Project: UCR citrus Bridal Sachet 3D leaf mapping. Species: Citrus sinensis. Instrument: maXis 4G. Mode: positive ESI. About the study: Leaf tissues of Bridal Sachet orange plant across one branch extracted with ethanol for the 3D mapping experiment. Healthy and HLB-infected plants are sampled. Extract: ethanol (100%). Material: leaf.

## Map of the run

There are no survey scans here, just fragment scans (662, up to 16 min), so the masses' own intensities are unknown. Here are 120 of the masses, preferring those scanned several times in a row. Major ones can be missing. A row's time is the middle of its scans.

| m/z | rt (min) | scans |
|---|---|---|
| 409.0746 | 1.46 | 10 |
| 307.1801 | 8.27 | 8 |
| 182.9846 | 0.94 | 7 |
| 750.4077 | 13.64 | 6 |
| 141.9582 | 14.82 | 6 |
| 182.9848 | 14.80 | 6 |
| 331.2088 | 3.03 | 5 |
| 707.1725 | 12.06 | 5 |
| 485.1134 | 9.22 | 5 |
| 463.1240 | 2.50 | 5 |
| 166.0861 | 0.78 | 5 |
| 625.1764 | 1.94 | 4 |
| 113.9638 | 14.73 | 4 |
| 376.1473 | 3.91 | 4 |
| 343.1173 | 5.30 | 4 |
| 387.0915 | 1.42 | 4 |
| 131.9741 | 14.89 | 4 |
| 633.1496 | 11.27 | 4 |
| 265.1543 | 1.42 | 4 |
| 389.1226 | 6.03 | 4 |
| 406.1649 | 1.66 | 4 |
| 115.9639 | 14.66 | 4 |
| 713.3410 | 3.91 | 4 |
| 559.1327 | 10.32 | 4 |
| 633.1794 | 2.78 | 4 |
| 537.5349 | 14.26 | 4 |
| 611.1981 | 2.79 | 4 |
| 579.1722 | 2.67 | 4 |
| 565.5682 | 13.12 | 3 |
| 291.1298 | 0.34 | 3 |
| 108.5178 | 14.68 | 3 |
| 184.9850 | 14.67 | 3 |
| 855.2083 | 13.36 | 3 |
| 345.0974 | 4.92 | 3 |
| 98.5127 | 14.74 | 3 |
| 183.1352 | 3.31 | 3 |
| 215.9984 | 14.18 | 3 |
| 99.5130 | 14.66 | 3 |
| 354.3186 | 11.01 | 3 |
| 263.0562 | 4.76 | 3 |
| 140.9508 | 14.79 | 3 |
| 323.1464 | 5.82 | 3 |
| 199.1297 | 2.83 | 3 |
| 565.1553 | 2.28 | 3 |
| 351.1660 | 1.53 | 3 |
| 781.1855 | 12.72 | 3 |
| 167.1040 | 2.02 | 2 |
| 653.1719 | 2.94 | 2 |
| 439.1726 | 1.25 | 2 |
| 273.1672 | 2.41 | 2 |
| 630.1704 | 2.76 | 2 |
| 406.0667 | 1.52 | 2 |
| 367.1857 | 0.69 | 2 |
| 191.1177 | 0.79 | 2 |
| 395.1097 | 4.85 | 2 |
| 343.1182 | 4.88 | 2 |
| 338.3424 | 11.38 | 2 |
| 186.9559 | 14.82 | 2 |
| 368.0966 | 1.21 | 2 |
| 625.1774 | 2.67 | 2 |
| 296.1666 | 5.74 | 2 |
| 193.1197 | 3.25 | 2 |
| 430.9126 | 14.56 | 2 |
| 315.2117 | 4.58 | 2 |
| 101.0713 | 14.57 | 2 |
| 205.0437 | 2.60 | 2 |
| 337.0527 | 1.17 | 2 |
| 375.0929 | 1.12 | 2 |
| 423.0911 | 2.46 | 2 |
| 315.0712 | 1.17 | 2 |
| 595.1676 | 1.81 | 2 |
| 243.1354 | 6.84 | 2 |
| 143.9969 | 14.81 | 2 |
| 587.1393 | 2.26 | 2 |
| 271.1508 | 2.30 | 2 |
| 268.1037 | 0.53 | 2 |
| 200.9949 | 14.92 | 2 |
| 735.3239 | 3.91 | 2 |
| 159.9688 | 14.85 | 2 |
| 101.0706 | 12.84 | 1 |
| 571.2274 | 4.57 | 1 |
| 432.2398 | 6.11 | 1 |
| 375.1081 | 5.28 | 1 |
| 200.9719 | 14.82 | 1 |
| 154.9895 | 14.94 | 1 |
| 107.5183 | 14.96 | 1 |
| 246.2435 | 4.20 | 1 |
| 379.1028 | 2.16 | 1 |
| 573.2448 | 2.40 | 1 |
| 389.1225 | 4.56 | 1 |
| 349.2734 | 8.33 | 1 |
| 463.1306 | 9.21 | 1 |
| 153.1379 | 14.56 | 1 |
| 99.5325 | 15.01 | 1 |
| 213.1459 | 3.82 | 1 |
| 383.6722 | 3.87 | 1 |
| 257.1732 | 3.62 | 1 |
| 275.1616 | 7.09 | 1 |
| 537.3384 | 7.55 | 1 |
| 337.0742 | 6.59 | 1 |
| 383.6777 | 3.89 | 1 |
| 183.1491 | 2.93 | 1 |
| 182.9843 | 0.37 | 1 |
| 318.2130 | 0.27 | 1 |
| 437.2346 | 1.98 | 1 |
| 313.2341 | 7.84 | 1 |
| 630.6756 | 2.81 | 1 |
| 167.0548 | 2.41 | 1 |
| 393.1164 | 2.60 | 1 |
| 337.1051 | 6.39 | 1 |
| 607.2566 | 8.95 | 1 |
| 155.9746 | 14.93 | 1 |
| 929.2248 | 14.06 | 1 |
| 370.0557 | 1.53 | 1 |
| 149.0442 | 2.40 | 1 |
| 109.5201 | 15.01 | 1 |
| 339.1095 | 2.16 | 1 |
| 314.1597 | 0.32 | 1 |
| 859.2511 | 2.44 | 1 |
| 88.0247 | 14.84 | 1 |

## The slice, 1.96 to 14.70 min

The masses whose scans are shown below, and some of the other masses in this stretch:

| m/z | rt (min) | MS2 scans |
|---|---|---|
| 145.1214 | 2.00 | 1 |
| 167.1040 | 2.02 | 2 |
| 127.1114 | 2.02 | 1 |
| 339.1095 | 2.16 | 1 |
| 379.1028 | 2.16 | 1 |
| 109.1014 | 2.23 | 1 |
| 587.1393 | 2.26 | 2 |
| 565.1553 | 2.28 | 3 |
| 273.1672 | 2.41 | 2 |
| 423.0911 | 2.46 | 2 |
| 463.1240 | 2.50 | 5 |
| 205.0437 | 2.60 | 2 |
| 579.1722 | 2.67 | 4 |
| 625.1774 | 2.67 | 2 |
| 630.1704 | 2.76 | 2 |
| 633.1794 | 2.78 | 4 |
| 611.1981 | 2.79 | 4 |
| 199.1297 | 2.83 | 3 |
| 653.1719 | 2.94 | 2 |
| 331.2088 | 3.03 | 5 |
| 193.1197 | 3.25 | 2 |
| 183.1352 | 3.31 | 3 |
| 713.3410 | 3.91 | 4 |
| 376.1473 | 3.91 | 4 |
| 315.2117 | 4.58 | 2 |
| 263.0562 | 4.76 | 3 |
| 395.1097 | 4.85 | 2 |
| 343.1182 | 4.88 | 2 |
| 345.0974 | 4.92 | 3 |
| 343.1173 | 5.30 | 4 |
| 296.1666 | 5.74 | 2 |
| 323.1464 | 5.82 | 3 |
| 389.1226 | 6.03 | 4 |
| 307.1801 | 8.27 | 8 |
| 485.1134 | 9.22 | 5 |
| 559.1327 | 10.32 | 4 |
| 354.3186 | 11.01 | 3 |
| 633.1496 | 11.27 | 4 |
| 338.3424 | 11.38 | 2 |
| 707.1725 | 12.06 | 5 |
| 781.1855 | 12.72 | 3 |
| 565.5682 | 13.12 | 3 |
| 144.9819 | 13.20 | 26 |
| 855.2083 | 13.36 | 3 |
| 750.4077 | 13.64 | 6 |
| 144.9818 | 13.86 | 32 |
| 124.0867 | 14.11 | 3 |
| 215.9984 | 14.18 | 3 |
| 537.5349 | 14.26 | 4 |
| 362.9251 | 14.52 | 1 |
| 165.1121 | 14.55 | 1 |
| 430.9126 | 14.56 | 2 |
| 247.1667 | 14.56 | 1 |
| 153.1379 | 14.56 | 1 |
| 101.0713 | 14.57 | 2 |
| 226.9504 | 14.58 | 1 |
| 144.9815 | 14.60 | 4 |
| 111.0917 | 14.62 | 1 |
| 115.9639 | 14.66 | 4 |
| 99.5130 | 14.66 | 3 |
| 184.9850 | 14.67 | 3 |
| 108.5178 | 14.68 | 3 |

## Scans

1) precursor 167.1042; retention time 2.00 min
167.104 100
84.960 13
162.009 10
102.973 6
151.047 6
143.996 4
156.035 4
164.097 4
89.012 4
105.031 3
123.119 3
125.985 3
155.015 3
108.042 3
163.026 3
Tentative composition C6H11N6+. A better scan would help confirm this.

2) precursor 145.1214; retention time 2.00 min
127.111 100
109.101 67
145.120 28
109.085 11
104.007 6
Assigned ions: 127.111 C8H15O+, 109.101 C8H13+. Ion C8H17O2+, likely [M+H]+ of C8H16O2; structure open. Confidence 0.88.
Possible structures for C8H16O2 [M+H]+ (probability):
  Tetrahydro-2,5-dimethyl-2H-pyranmethanol, CC1CCC(C)(CO)OC1 12%
  2-ethyl-5,5-dimethyloxolan-2-ol, CCC1(O)CCC(C)(C)O1 6%
  2,3,6-trimethyloxan-2-ol, CC1CCC(C)C(C)(O)O1 5%
  not listed 77%

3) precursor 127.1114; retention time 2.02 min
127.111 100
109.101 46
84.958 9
Comes out with scan 2, and together they fit one molecule, C8H16O2, as [M+H]+ there and [M+H-H2O]+ here. So this ion is probably C8H15O+.

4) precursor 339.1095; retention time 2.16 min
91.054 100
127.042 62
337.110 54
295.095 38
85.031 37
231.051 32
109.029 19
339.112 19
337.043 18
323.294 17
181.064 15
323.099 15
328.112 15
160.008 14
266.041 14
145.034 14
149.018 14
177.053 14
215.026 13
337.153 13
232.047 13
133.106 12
Tentative composition C16H19O8+. A better scan would help confirm this. Much of the strong signal is not assigned to this ion.

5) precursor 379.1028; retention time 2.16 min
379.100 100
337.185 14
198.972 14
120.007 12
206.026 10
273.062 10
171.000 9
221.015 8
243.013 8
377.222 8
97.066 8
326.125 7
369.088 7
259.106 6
Tentative composition C16H20NaO9+. Another ion of the same compound would help confirm this.

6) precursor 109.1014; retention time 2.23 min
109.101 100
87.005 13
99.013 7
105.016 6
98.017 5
Tentative composition C8H13+. A better scan would help confirm this.

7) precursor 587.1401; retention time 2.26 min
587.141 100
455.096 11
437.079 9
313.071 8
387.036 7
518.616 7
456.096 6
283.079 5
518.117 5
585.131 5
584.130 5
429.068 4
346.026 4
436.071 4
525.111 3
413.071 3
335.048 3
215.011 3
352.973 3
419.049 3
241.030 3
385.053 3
Tentative composition C26H28NaO14+. A better scan would help confirm this. Confidence 0.86.
Possible structures for C26H28O14 [M+Na]+ (probability):
  Isovitexin 2''-O-arabinoside, O=c1cc(-c2ccc(O)cc2)oc2cc(O)c(C3OC(CO)C(O)C(O)C3OC3OCC(O)C(O)C3O)c(O)c12 15%
  O=c1cc(-c2ccc(O)cc2)oc2c(C3OC(CO)C(O)C(O)C3OC3OC(CO)C(O)C3O)c(O)cc(O)c12 12%
  O=c1cc(-c2ccc(O)cc2)oc2c(C3OC(CO)C(O)C(O)C3OC3OCC(O)C(O)C3O)c(O)cc(O)c12 3%
  O=c1cc(-c2ccc(O)cc2)oc2c(C3OC(CO)C(OC4OCC(O)C(O)C4O)C(O)C3O)c(O)cc(O)c12 3%
  Ficuflavoside, O=c1cc(-c2ccc(O)cc2)oc2c(C3OC(CO)C(O)C(O)C3OC3OCC(O)(CO)C3O)c(O)cc(O)c12 3%
  not listed 64%

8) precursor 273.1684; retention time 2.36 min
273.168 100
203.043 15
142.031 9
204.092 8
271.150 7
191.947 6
Ion formula C12H26NaO5+; adduct and structure open. Another ion of the same compound would help confirm this.

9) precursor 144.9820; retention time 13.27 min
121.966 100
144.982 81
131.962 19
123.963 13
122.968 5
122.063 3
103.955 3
Likely inorganic or metal-containing ion. Confidence 0.80.

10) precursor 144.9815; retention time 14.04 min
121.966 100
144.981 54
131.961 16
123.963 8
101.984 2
Likely inorganic or metal-containing ion. Confidence 0.80.

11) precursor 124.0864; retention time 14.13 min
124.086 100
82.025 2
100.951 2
Tentative composition C6H10N3+. A better scan would help confirm this.

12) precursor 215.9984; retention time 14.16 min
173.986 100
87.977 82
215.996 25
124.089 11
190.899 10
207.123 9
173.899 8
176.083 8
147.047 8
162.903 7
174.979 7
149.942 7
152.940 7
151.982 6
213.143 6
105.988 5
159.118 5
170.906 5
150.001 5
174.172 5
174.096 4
Likely inorganic or metal-containing ion. A better scan would help confirm this. Confidence 0.78.

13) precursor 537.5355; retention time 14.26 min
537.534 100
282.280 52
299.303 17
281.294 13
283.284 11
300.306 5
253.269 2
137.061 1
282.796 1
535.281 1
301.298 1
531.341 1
Assigned ions: 299.303 C18H39N2O+, 282.280 C18H36NO+. Tentatively N-[2-(hexadecanoylamino)ethyl]hexadecanamide, CCCCCCCCCCCCCCCC(=O)NCCNC(=O)CCCCCCCCCCCCCCC or a related isomer (C34H68N2O2, [M+H]+). Confidence 0.66. Likely class: Fatty Acyls.

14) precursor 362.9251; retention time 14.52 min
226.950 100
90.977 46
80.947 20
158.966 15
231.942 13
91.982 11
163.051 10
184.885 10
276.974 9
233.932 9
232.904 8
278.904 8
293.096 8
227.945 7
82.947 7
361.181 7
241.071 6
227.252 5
Likely salt cluster ion. A better scan would help confirm this. Confidence 0.78.

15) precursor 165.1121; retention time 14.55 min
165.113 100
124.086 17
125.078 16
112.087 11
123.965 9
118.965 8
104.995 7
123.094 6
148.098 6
Tentative composition C8H13N4+. A better scan would help confirm this.

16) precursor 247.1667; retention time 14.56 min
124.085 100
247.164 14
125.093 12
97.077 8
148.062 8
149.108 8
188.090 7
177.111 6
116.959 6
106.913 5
Ion formula C12H19N6+; adduct and structure open. A better scan would help confirm this. Confidence 0.96.

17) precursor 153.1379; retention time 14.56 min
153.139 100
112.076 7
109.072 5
Ion formula C9H17N2+; adduct and structure open. A better scan would help confirm this.

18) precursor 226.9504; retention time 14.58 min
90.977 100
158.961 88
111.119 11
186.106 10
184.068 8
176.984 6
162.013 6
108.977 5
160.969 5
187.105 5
Likely salt cluster ion. A better scan would help confirm this. Confidence 0.95.

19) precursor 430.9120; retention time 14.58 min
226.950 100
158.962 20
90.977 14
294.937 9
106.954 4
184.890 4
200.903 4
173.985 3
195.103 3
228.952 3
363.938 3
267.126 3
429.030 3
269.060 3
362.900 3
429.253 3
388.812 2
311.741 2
Likely salt cluster ion. Confidence 0.80.

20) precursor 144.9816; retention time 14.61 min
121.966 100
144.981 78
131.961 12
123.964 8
Likely inorganic or metal-containing ion. Confidence 0.80.

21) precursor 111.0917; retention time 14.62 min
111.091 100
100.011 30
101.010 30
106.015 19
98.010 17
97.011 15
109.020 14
Tentative composition C6H11N2+.

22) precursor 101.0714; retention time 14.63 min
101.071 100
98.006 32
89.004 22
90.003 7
Ion C4H9N2O+, likely [M+H]+ of C4H8N2O; structure open.

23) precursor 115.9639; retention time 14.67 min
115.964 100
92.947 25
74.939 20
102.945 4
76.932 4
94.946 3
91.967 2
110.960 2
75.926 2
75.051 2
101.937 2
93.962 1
Likely inorganic or metal-containing ion. Confidence 0.80.

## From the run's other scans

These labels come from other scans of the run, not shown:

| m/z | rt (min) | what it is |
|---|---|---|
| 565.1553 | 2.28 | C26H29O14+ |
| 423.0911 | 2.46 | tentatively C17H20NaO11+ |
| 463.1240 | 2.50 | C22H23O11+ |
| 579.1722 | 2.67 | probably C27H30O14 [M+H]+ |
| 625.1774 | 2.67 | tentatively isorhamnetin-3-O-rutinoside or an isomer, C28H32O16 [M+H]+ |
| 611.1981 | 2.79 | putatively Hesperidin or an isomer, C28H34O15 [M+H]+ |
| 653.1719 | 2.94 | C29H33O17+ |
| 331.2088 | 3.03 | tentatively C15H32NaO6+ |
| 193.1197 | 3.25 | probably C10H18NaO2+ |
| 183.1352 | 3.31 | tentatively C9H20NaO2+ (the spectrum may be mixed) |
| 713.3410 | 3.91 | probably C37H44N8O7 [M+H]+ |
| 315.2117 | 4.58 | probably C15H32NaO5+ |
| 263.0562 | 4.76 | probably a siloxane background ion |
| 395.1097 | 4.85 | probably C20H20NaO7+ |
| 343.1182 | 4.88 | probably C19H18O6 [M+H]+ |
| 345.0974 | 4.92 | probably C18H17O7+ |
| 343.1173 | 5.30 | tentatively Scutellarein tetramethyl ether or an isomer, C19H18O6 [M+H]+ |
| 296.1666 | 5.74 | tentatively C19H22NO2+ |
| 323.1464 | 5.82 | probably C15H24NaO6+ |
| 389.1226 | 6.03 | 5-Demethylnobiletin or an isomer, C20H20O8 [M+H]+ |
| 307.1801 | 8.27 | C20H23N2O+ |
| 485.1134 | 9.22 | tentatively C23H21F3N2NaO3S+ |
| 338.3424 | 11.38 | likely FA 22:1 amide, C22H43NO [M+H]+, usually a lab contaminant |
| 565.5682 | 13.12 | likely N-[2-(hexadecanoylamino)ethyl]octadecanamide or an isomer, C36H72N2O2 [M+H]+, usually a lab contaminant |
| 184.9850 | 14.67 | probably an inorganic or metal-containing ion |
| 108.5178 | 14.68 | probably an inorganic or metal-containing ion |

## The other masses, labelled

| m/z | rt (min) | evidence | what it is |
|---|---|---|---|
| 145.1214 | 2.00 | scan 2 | probably C8H16O2 [M+H]+ |
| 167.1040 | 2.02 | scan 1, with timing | tentatively C6H11N6+, though it may just be [M+Na]+ of the molecule that gives 145.1214 (C8H16O2) |
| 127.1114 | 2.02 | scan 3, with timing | probably [M+H-H2O]+ of the molecule that gives 145.1214 (C8H16O2) |
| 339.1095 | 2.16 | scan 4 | tentatively C16H19O8+ (the spectrum may be mixed) |
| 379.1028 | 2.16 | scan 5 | tentatively C16H20NaO9+ |
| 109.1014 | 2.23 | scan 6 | tentatively C8H13+ |
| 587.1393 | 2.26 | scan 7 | tentatively C26H28NaO14+ |
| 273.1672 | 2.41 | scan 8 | probably C12H26NaO5+ |
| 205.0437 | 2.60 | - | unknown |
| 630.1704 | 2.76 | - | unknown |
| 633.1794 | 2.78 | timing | probably [M+Na]+ of the molecule that gives 611.1981 (putatively Hesperidin or an isomer) |
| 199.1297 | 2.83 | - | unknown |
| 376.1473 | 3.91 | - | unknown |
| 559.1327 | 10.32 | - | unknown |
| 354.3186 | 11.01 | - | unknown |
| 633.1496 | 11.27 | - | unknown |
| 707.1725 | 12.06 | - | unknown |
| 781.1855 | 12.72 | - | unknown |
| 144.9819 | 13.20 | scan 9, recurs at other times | probably an inorganic or metal-containing ion (perhaps background, or a peak's tail) |
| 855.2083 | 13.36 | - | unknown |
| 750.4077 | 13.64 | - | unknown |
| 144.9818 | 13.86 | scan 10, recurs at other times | probably an inorganic or metal-containing ion (perhaps background, or a peak's tail) |
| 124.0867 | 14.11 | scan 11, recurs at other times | tentatively C6H10N3+ (perhaps background, or a peak's tail) |
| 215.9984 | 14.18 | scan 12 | probably an inorganic or metal-containing ion |
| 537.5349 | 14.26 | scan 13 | tentatively N-[2-(hexadecanoylamino)ethyl]hexadecanamide or an isomer, C34H68N2O2 [M+H]+, usually a lab contaminant |
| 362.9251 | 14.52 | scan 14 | probably a salt cluster ion |
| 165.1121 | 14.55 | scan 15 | tentatively C8H13N4+ |
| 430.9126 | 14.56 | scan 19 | probably a salt cluster ion |
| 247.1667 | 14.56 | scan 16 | probably C12H19N6+ |
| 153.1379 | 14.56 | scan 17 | probably C9H17N2+ |
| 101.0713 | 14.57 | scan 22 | probably C4H8N2O [M+H]+ |
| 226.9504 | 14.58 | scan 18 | probably a salt cluster ion |
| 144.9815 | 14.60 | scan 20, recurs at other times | probably an inorganic or metal-containing ion (perhaps background, or a peak's tail) |
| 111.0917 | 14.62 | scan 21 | tentatively C6H11N2+ |
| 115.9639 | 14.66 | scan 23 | probably an inorganic or metal-containing ion |
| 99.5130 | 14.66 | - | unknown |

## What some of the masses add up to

- At 2.00 min, 2 masses probably come from one molecule, C8H16O2: 145.1214 [M+H]+ and 127.1114 [M+H-H2O]+.
- At 2.79 min, 2 masses probably come from one molecule, putatively Hesperidin or an isomer (C28H34O15): 611.1981 [M+H]+ and 633.1794 [M+Na]+.